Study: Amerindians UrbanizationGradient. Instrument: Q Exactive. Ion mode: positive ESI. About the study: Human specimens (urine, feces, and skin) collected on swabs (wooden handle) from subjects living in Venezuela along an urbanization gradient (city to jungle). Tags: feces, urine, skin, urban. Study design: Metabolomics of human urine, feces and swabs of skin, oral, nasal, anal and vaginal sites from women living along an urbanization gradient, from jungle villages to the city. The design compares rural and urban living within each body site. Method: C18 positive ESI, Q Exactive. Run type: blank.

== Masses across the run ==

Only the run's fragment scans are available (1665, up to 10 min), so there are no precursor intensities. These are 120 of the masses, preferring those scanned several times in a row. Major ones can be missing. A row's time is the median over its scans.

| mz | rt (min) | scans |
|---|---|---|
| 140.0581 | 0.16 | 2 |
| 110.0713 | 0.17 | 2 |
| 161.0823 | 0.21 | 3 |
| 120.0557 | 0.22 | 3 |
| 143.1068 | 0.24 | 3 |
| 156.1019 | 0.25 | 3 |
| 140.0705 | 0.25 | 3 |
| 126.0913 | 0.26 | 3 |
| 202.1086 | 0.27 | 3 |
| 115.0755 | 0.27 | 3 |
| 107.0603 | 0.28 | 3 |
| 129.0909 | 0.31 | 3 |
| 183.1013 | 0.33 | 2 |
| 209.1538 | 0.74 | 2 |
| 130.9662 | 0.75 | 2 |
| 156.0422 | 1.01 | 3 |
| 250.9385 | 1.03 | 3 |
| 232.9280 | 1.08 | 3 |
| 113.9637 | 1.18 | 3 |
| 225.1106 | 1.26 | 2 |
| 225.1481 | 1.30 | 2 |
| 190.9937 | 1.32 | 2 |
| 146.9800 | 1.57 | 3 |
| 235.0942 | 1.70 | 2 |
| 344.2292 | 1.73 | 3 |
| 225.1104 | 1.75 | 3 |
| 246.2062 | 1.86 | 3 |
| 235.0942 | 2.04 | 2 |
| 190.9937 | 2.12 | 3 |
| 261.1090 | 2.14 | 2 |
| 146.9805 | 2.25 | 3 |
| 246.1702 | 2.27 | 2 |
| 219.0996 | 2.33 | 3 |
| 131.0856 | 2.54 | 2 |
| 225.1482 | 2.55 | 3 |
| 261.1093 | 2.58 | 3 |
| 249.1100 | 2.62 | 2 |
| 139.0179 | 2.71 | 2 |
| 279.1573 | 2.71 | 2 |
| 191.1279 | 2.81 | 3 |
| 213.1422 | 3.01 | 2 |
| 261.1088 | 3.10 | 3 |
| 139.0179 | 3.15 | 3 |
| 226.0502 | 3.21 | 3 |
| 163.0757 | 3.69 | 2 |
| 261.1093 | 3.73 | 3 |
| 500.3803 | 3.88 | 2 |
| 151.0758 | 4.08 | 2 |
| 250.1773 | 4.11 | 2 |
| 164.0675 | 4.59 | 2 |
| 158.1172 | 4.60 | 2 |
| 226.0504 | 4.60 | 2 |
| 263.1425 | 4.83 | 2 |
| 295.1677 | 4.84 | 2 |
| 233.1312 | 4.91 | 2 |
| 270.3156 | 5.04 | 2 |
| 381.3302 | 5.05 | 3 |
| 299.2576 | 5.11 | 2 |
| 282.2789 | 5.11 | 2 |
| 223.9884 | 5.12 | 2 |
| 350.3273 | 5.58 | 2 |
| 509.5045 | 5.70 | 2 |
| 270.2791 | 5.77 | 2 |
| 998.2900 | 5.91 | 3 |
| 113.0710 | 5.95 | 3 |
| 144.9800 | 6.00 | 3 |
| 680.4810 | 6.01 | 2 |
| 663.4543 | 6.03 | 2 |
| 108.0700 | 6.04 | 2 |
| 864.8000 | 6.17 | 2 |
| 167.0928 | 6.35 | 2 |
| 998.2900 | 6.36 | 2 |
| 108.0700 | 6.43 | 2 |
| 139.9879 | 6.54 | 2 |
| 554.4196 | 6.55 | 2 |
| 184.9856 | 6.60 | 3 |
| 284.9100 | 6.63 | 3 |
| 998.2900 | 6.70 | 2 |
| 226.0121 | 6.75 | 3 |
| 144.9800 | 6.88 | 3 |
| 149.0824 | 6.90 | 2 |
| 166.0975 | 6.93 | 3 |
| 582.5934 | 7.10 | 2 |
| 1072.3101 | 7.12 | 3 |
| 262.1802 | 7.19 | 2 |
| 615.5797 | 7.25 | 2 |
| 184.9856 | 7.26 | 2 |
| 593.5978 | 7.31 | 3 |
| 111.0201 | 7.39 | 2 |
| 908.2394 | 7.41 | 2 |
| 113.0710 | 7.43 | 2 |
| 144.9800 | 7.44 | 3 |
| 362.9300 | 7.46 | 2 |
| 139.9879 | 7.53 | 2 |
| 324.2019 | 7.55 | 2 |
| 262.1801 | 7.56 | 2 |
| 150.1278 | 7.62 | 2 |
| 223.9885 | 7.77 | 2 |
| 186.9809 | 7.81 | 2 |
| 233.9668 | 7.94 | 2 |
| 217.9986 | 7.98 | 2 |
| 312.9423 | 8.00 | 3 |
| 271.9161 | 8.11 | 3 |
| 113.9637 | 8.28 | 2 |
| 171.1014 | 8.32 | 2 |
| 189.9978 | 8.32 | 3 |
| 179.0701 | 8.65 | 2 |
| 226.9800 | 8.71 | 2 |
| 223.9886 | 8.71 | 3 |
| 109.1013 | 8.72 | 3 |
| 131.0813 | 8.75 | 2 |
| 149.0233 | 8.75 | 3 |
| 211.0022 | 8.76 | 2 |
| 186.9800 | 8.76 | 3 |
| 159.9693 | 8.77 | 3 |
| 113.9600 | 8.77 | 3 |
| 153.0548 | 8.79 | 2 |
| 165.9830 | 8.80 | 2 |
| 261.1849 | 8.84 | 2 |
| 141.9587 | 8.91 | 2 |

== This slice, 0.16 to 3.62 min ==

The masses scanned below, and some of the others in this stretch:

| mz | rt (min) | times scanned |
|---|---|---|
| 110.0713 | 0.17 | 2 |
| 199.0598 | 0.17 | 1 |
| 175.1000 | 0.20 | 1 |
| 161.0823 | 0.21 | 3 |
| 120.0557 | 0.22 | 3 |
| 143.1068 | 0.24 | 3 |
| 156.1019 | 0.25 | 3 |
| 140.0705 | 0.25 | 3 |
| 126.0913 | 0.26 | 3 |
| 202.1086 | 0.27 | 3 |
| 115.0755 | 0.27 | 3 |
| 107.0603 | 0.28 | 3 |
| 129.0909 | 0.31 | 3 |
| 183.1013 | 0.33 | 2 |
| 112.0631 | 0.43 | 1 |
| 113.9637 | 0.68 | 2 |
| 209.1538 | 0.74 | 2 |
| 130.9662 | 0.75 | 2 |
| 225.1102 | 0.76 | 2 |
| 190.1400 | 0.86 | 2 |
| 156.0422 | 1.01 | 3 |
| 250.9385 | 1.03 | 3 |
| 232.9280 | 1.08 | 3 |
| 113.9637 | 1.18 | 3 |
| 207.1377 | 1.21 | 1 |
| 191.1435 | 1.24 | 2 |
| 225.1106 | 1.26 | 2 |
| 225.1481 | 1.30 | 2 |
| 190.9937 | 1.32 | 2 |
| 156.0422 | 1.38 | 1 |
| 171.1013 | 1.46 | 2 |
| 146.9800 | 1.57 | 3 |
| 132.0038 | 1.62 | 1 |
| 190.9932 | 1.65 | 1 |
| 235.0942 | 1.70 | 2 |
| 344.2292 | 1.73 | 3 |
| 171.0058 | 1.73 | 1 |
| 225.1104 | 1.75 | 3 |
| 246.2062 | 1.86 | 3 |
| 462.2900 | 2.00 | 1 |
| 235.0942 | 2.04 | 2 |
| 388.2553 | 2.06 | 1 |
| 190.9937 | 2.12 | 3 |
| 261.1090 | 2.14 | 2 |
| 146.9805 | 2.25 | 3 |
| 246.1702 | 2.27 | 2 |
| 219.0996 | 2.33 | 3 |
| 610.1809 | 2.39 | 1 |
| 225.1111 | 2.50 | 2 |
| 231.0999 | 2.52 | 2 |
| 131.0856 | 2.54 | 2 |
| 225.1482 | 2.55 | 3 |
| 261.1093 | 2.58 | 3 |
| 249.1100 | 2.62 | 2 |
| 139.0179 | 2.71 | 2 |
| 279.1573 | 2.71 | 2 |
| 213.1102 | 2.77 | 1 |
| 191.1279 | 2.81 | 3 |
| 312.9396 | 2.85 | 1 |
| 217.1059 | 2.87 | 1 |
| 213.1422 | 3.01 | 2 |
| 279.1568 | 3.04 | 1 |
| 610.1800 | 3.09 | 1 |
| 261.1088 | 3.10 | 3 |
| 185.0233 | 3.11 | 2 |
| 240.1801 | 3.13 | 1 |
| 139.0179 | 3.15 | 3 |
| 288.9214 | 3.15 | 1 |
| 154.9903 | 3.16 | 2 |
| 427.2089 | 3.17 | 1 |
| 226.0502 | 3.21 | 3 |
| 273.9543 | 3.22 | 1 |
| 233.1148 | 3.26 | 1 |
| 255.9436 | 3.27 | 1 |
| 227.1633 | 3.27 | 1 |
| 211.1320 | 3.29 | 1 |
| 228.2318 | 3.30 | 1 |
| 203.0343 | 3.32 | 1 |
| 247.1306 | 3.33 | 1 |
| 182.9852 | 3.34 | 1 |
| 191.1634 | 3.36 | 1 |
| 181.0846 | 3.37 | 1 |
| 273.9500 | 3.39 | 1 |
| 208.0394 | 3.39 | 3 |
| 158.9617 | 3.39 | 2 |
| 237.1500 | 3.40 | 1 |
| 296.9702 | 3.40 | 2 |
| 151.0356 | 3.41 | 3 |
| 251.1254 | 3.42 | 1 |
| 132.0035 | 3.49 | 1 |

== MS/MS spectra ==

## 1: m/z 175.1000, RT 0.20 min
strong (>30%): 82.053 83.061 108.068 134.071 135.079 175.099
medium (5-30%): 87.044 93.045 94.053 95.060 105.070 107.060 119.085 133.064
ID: Composition C9H11N4+; not identified further. (p = 0.92).
Peak formulas, by exact mass: 83.061 C4H7N2+ loss of C5H4N2; 93.045 C5H5N2+ loss of C4H6N2; 94.053 C5H6N2+•; 95.060 C5H7N2+ loss of C4H4N2; 107.060 C6H7N2+ loss of C3H4N2; 108.068 C6H8N2+•; 133.064 C7H7N3+•; 134.071 C7H8N3+ loss of C2H3N; 135.079 C7H9N3+•; 175.099 C9H11N4+ (precursor)

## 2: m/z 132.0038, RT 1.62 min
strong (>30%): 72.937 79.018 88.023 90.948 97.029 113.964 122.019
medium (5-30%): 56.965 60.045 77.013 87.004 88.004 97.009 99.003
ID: Not annotated.

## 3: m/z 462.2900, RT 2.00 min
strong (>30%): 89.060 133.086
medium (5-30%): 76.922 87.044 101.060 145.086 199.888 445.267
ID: Ion C19H44NO11+, likely [M+NH4]+ of C19H40O11; structure open. (p = 0.97). Class: Glycerolipids.
Peak formulas, by exact mass: 87.044 C4H7O2+; 89.060 C4H9O2+; 101.060 C5H9O2+; 133.086 C6H13O3+; 145.086 C7H13O3+; 445.267 C19H41O11+ loss of NH3
Chance of each structure for C19H40O11 [M+NH4]+: OCCOCCOCCOCCOCC(O)COCCOCCOCCOCCO (in silico): 6%; OCCOCCOCCOCCOCCOCC(O)COCCOCCOCCO (in silico): 5%; other: 89%

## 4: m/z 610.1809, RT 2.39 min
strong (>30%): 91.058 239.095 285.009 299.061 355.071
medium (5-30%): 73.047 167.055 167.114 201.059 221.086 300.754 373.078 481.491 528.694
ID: Likely siloxane background ion. (p = 0.95)

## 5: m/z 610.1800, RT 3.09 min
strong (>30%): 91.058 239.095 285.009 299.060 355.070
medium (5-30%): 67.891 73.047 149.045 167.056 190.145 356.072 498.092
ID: Likely siloxane background ion. (p = 0.95)

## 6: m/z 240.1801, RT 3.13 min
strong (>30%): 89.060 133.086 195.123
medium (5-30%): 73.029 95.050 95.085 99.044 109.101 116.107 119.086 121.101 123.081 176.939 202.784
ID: Likely 3,6,9,12-Tetraoxatetradecan-1-ol, CCOCCOCCOCCOCCO (C10H22O5, [M+NH4]+). (p = 0.73). Class: Organooxygen compounds.
Peak formulas, by exact mass: 73.029 C3H5O2+; 89.060 C4H9O2+; 95.050 C6H7O+; 95.085 C7H11+; 99.044 C5H7O2+; 109.101 C8H13+; 119.086 C9H11+; 121.101 C9H13+; 123.081 C8H11O+; 195.123 C8H19O5+ loss of C2H7N
Chance of each structure for C10H22O5 [M+NH4]+: 3,6,9,12-Tetraoxatetradecan-1-ol, CCOCCOCCOCCOCCO: 73%; other: 27%

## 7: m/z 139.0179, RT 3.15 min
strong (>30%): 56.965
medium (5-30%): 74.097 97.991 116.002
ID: Likely inorganic or metal-containing ion. (p = 0.80)

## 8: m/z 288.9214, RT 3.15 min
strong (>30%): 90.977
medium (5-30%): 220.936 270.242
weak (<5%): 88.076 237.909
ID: Likely inorganic or metal-containing ion. A better scan would help confirm this. (p = 0.77)

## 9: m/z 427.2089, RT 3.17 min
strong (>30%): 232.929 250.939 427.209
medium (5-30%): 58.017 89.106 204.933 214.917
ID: Tentative composition C20H36KO7+. This ion alone may not settle the call. Some main peaks are unassigned, so the spectrum may be mixed.

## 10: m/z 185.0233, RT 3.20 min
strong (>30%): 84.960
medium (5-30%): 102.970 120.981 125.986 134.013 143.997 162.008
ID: Reads as calcium adduct ion (CaC5H9N2O3+). (p = 0.93)

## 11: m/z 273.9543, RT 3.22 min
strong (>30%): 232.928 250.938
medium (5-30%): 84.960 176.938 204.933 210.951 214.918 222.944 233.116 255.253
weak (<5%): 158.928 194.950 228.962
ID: Likely inorganic or metal-containing ion. (p = 0.80)

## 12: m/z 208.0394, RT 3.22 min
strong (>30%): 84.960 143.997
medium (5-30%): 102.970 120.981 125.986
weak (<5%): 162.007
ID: Reads as calcium adduct ion (CaC7H10N3O2+). (p = 0.80)

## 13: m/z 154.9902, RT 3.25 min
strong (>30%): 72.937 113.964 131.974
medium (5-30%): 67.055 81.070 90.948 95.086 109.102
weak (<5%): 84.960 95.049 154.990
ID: Likely inorganic or metal-containing ion. (p = 0.80)

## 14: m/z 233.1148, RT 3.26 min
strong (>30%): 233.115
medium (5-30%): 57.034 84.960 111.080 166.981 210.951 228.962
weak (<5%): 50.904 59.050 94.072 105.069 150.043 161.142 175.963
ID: Likely inorganic or metal-containing ion. A better scan would help confirm this. (p = 0.78)

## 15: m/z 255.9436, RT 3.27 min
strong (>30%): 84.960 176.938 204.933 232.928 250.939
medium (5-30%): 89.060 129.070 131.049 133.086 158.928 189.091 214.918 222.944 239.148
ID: Likely inorganic or metal-containing ion. (p = 0.80)

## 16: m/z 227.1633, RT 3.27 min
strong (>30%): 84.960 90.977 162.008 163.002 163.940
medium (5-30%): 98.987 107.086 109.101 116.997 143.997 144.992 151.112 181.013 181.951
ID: Tentative composition C13H23O3+. This ion alone may not settle the call. Some main peaks are unassigned, so the spectrum may be mixed.

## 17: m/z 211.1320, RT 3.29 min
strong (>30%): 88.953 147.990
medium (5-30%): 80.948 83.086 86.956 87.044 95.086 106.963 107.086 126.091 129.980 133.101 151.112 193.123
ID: Ion C12H19O3+, likely [M+H]+ of C12H18O3; structure open. Some main peaks are unassigned, so the spectrum may be mixed.

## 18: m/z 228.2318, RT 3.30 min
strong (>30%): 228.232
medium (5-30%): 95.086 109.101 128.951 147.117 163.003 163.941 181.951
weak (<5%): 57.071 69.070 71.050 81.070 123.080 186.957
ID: Tentative composition C14H30NO+. A better scan would help confirm this.

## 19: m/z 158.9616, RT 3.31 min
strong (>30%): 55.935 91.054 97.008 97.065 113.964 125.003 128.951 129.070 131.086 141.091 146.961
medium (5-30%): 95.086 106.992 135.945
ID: Likely salt cluster ion. (p = 0.97)

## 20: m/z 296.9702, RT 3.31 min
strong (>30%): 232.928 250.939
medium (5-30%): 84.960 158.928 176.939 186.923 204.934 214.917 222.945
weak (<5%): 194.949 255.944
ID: Likely inorganic or metal-containing ion. (p = 0.80)

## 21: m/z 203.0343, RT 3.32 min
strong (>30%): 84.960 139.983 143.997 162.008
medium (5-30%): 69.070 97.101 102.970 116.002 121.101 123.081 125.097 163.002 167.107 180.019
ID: Reads as calcium adduct ion (CaC5H11N2O4+). (p = 0.66)

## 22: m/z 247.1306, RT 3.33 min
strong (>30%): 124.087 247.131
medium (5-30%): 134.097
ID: Ion C11H15N6O+, likely [M+H]+ of C11H14N6O; structure open. (p = 0.80).
Peak formulas, by exact mass: 124.087 C6H10N3+ loss of C5H5N3O; 247.131 C11H15N6O+ (precursor)

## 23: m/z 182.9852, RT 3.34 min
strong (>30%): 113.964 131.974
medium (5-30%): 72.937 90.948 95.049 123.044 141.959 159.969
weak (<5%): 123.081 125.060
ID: Likely inorganic or metal-containing ion. (p = 0.80)

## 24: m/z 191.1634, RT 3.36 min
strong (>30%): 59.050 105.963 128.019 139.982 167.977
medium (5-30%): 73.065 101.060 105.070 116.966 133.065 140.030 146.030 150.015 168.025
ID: Ion C10H23O3+, likely [M+H]+ of C10H22O3; structure open. Some main peaks are unassigned, so the spectrum may be mixed.

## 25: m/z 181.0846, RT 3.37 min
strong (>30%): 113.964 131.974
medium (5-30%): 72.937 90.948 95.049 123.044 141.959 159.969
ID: Likely inorganic or metal-containing ion. (p = 0.80)

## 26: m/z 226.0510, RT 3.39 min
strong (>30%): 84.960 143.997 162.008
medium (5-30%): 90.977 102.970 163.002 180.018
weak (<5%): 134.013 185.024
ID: Reads as calcium adduct ion (CaC7H12N3O3+). (p = 0.79)

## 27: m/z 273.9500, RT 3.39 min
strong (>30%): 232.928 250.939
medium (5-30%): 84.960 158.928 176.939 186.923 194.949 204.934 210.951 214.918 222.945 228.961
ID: Likely inorganic or metal-containing ion. (p = 0.80)

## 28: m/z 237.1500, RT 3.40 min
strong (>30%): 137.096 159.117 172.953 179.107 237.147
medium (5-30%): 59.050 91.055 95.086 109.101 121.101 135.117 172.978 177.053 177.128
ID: Neutral losses: C2H4O2 to 177.128. Fragments with one fitting formula: 159.117 C12H15+, 135.117 C10H15+, 121.101 C9H13+, 109.101 C8H13+, 95.086 C7H11+, 91.055 C7H7+, 59.050 C3H7O+.

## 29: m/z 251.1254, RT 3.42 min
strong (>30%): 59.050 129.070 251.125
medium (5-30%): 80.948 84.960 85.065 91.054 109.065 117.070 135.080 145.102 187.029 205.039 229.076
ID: Fragments with one fitting formula: 109.065 C7H9O+, 59.050 C3H7O+.

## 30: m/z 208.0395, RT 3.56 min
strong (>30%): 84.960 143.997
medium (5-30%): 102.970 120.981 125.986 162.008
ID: Reads as calcium adduct ion (CaC7H10N3O2+). (p = 0.80)

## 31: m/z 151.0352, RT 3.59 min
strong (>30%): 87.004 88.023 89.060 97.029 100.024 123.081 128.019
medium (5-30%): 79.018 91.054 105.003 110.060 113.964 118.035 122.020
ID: Not annotated.

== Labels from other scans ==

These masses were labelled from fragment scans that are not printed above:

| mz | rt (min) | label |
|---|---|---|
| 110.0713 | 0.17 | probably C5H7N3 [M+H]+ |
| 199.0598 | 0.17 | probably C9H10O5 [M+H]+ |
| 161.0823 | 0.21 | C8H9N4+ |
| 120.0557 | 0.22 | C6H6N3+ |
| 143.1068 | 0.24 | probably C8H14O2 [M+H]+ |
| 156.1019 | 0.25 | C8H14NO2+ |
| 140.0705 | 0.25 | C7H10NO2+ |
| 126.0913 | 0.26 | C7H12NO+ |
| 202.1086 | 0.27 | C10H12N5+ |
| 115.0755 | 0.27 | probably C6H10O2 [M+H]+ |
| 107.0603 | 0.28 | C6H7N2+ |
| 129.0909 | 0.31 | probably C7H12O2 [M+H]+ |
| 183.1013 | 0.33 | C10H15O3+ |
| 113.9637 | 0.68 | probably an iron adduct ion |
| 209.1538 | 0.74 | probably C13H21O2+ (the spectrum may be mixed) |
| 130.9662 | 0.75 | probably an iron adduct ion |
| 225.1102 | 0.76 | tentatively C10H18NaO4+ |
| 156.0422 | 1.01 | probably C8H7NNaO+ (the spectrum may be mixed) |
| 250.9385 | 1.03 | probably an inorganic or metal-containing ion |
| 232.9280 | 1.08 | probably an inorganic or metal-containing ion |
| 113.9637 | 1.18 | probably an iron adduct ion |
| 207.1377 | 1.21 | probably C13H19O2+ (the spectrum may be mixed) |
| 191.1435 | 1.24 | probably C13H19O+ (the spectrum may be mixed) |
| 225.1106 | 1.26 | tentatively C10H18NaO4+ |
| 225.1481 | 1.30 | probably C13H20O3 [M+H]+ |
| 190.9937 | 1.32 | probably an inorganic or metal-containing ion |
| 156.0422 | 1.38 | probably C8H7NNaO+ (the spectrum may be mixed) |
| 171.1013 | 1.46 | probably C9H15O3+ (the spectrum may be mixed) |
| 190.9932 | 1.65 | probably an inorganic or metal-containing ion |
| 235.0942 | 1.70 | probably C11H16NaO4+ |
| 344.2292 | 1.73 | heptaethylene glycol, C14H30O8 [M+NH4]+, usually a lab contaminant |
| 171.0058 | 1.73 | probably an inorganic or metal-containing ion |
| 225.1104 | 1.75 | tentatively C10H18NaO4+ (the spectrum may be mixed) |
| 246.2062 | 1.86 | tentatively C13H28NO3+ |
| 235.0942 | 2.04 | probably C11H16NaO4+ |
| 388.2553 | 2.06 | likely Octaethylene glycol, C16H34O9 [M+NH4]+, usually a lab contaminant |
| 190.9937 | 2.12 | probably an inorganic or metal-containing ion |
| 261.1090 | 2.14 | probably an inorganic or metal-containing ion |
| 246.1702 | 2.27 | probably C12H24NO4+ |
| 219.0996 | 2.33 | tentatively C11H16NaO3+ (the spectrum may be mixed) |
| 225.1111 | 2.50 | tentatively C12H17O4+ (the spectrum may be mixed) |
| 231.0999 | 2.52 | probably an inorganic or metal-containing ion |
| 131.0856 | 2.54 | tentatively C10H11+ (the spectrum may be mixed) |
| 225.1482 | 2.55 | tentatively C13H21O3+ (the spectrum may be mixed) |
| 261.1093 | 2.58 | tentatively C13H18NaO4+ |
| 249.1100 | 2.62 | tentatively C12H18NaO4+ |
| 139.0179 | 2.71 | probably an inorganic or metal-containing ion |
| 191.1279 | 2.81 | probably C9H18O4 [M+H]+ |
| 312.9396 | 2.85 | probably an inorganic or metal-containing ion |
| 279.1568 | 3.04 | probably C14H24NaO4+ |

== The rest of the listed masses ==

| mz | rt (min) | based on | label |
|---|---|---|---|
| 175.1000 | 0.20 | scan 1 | C9H11N4+ |
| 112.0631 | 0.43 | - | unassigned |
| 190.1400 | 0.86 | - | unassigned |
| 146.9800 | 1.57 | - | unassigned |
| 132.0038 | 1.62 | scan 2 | unassigned |
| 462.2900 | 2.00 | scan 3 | probably C19H40O11 [M+NH4]+ |
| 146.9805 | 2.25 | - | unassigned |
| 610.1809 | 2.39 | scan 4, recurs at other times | probably a siloxane background ion (perhaps background, or a peak's tail) |
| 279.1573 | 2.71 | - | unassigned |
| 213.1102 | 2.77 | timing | probably [M+Na]+ of the molecule that gives 191.1279 (C9H18O4) |
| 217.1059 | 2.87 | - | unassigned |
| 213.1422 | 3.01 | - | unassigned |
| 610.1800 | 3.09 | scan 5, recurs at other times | probably a siloxane background ion (perhaps background, or a peak's tail) |
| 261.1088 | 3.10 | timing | probably [M+K]+ of the molecule that gives 240.1801 (likely 3,6,9,12-Tetraoxatetradecan-1-ol), usually a lab contaminant |
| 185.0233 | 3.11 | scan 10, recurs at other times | probably a calcium adduct ion (perhaps background, or a peak's tail) |
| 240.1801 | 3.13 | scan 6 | likely 3,6,9,12-Tetraoxatetradecan-1-ol, C10H22O5 [M+NH4]+, usually a lab contaminant |
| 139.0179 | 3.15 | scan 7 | probably an inorganic or metal-containing ion |
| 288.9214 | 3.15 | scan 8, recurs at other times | probably an inorganic or metal-containing ion (perhaps background, or a peak's tail) |
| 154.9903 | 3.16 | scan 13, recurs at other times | probably an inorganic or metal-containing ion (perhaps background, or a peak's tail) |
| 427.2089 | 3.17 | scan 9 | tentatively C20H36KO7+ (the spectrum may be mixed) |
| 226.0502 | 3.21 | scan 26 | probably a calcium adduct ion |
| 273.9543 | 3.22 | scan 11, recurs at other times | probably an inorganic or metal-containing ion (perhaps background, or a peak's tail) |
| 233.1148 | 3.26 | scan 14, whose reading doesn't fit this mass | unassigned |
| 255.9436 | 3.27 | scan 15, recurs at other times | probably an inorganic or metal-containing ion (perhaps background, or a peak's tail) |
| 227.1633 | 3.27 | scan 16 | tentatively C13H23O3+ (the spectrum may be mixed) |
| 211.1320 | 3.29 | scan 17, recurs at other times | probably C12H18O3 [M+H]+ (the spectrum may be mixed) (perhaps background, or a peak's tail) |
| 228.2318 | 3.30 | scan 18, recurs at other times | tentatively C14H30NO+ (perhaps background, or a peak's tail) |
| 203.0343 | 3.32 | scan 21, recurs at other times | probably a calcium adduct ion (perhaps background, or a peak's tail) |
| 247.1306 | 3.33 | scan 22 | probably C11H14N6O [M+H]+ |
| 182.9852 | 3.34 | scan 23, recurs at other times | probably an inorganic or metal-containing ion (perhaps background, or a peak's tail) |
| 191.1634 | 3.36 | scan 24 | probably C10H22O3 [M+H]+ (the spectrum may be mixed) |
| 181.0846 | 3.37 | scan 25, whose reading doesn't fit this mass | unassigned |
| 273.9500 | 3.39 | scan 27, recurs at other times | probably an inorganic or metal-containing ion (perhaps background, or a peak's tail) |
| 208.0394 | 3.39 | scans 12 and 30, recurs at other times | probably a calcium adduct ion (perhaps background, or a peak's tail) |
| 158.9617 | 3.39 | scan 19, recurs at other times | probably a salt cluster ion (perhaps background, or a peak's tail) |
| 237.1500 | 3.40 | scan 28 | unassigned |
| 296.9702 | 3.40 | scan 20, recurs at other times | probably an inorganic or metal-containing ion (perhaps background, or a peak's tail) |
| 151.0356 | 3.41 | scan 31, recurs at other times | unassigned (perhaps background, or a peak's tail) |
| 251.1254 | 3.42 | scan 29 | unassigned |
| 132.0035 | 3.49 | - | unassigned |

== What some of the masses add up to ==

- At 2.81 min, 2 masses probably come from one molecule, C9H18O4: 191.1279 [M+H]+ and 213.1102 [M+Na]+.
- At 3.13 min, 2 masses probably come from one molecule, likely 3,6,9,12-Tetraoxatetradecan-1-ol (C10H22O5), usually a lab contaminant: 240.1801 [M+NH4]+ and 261.1088 [M+K]+.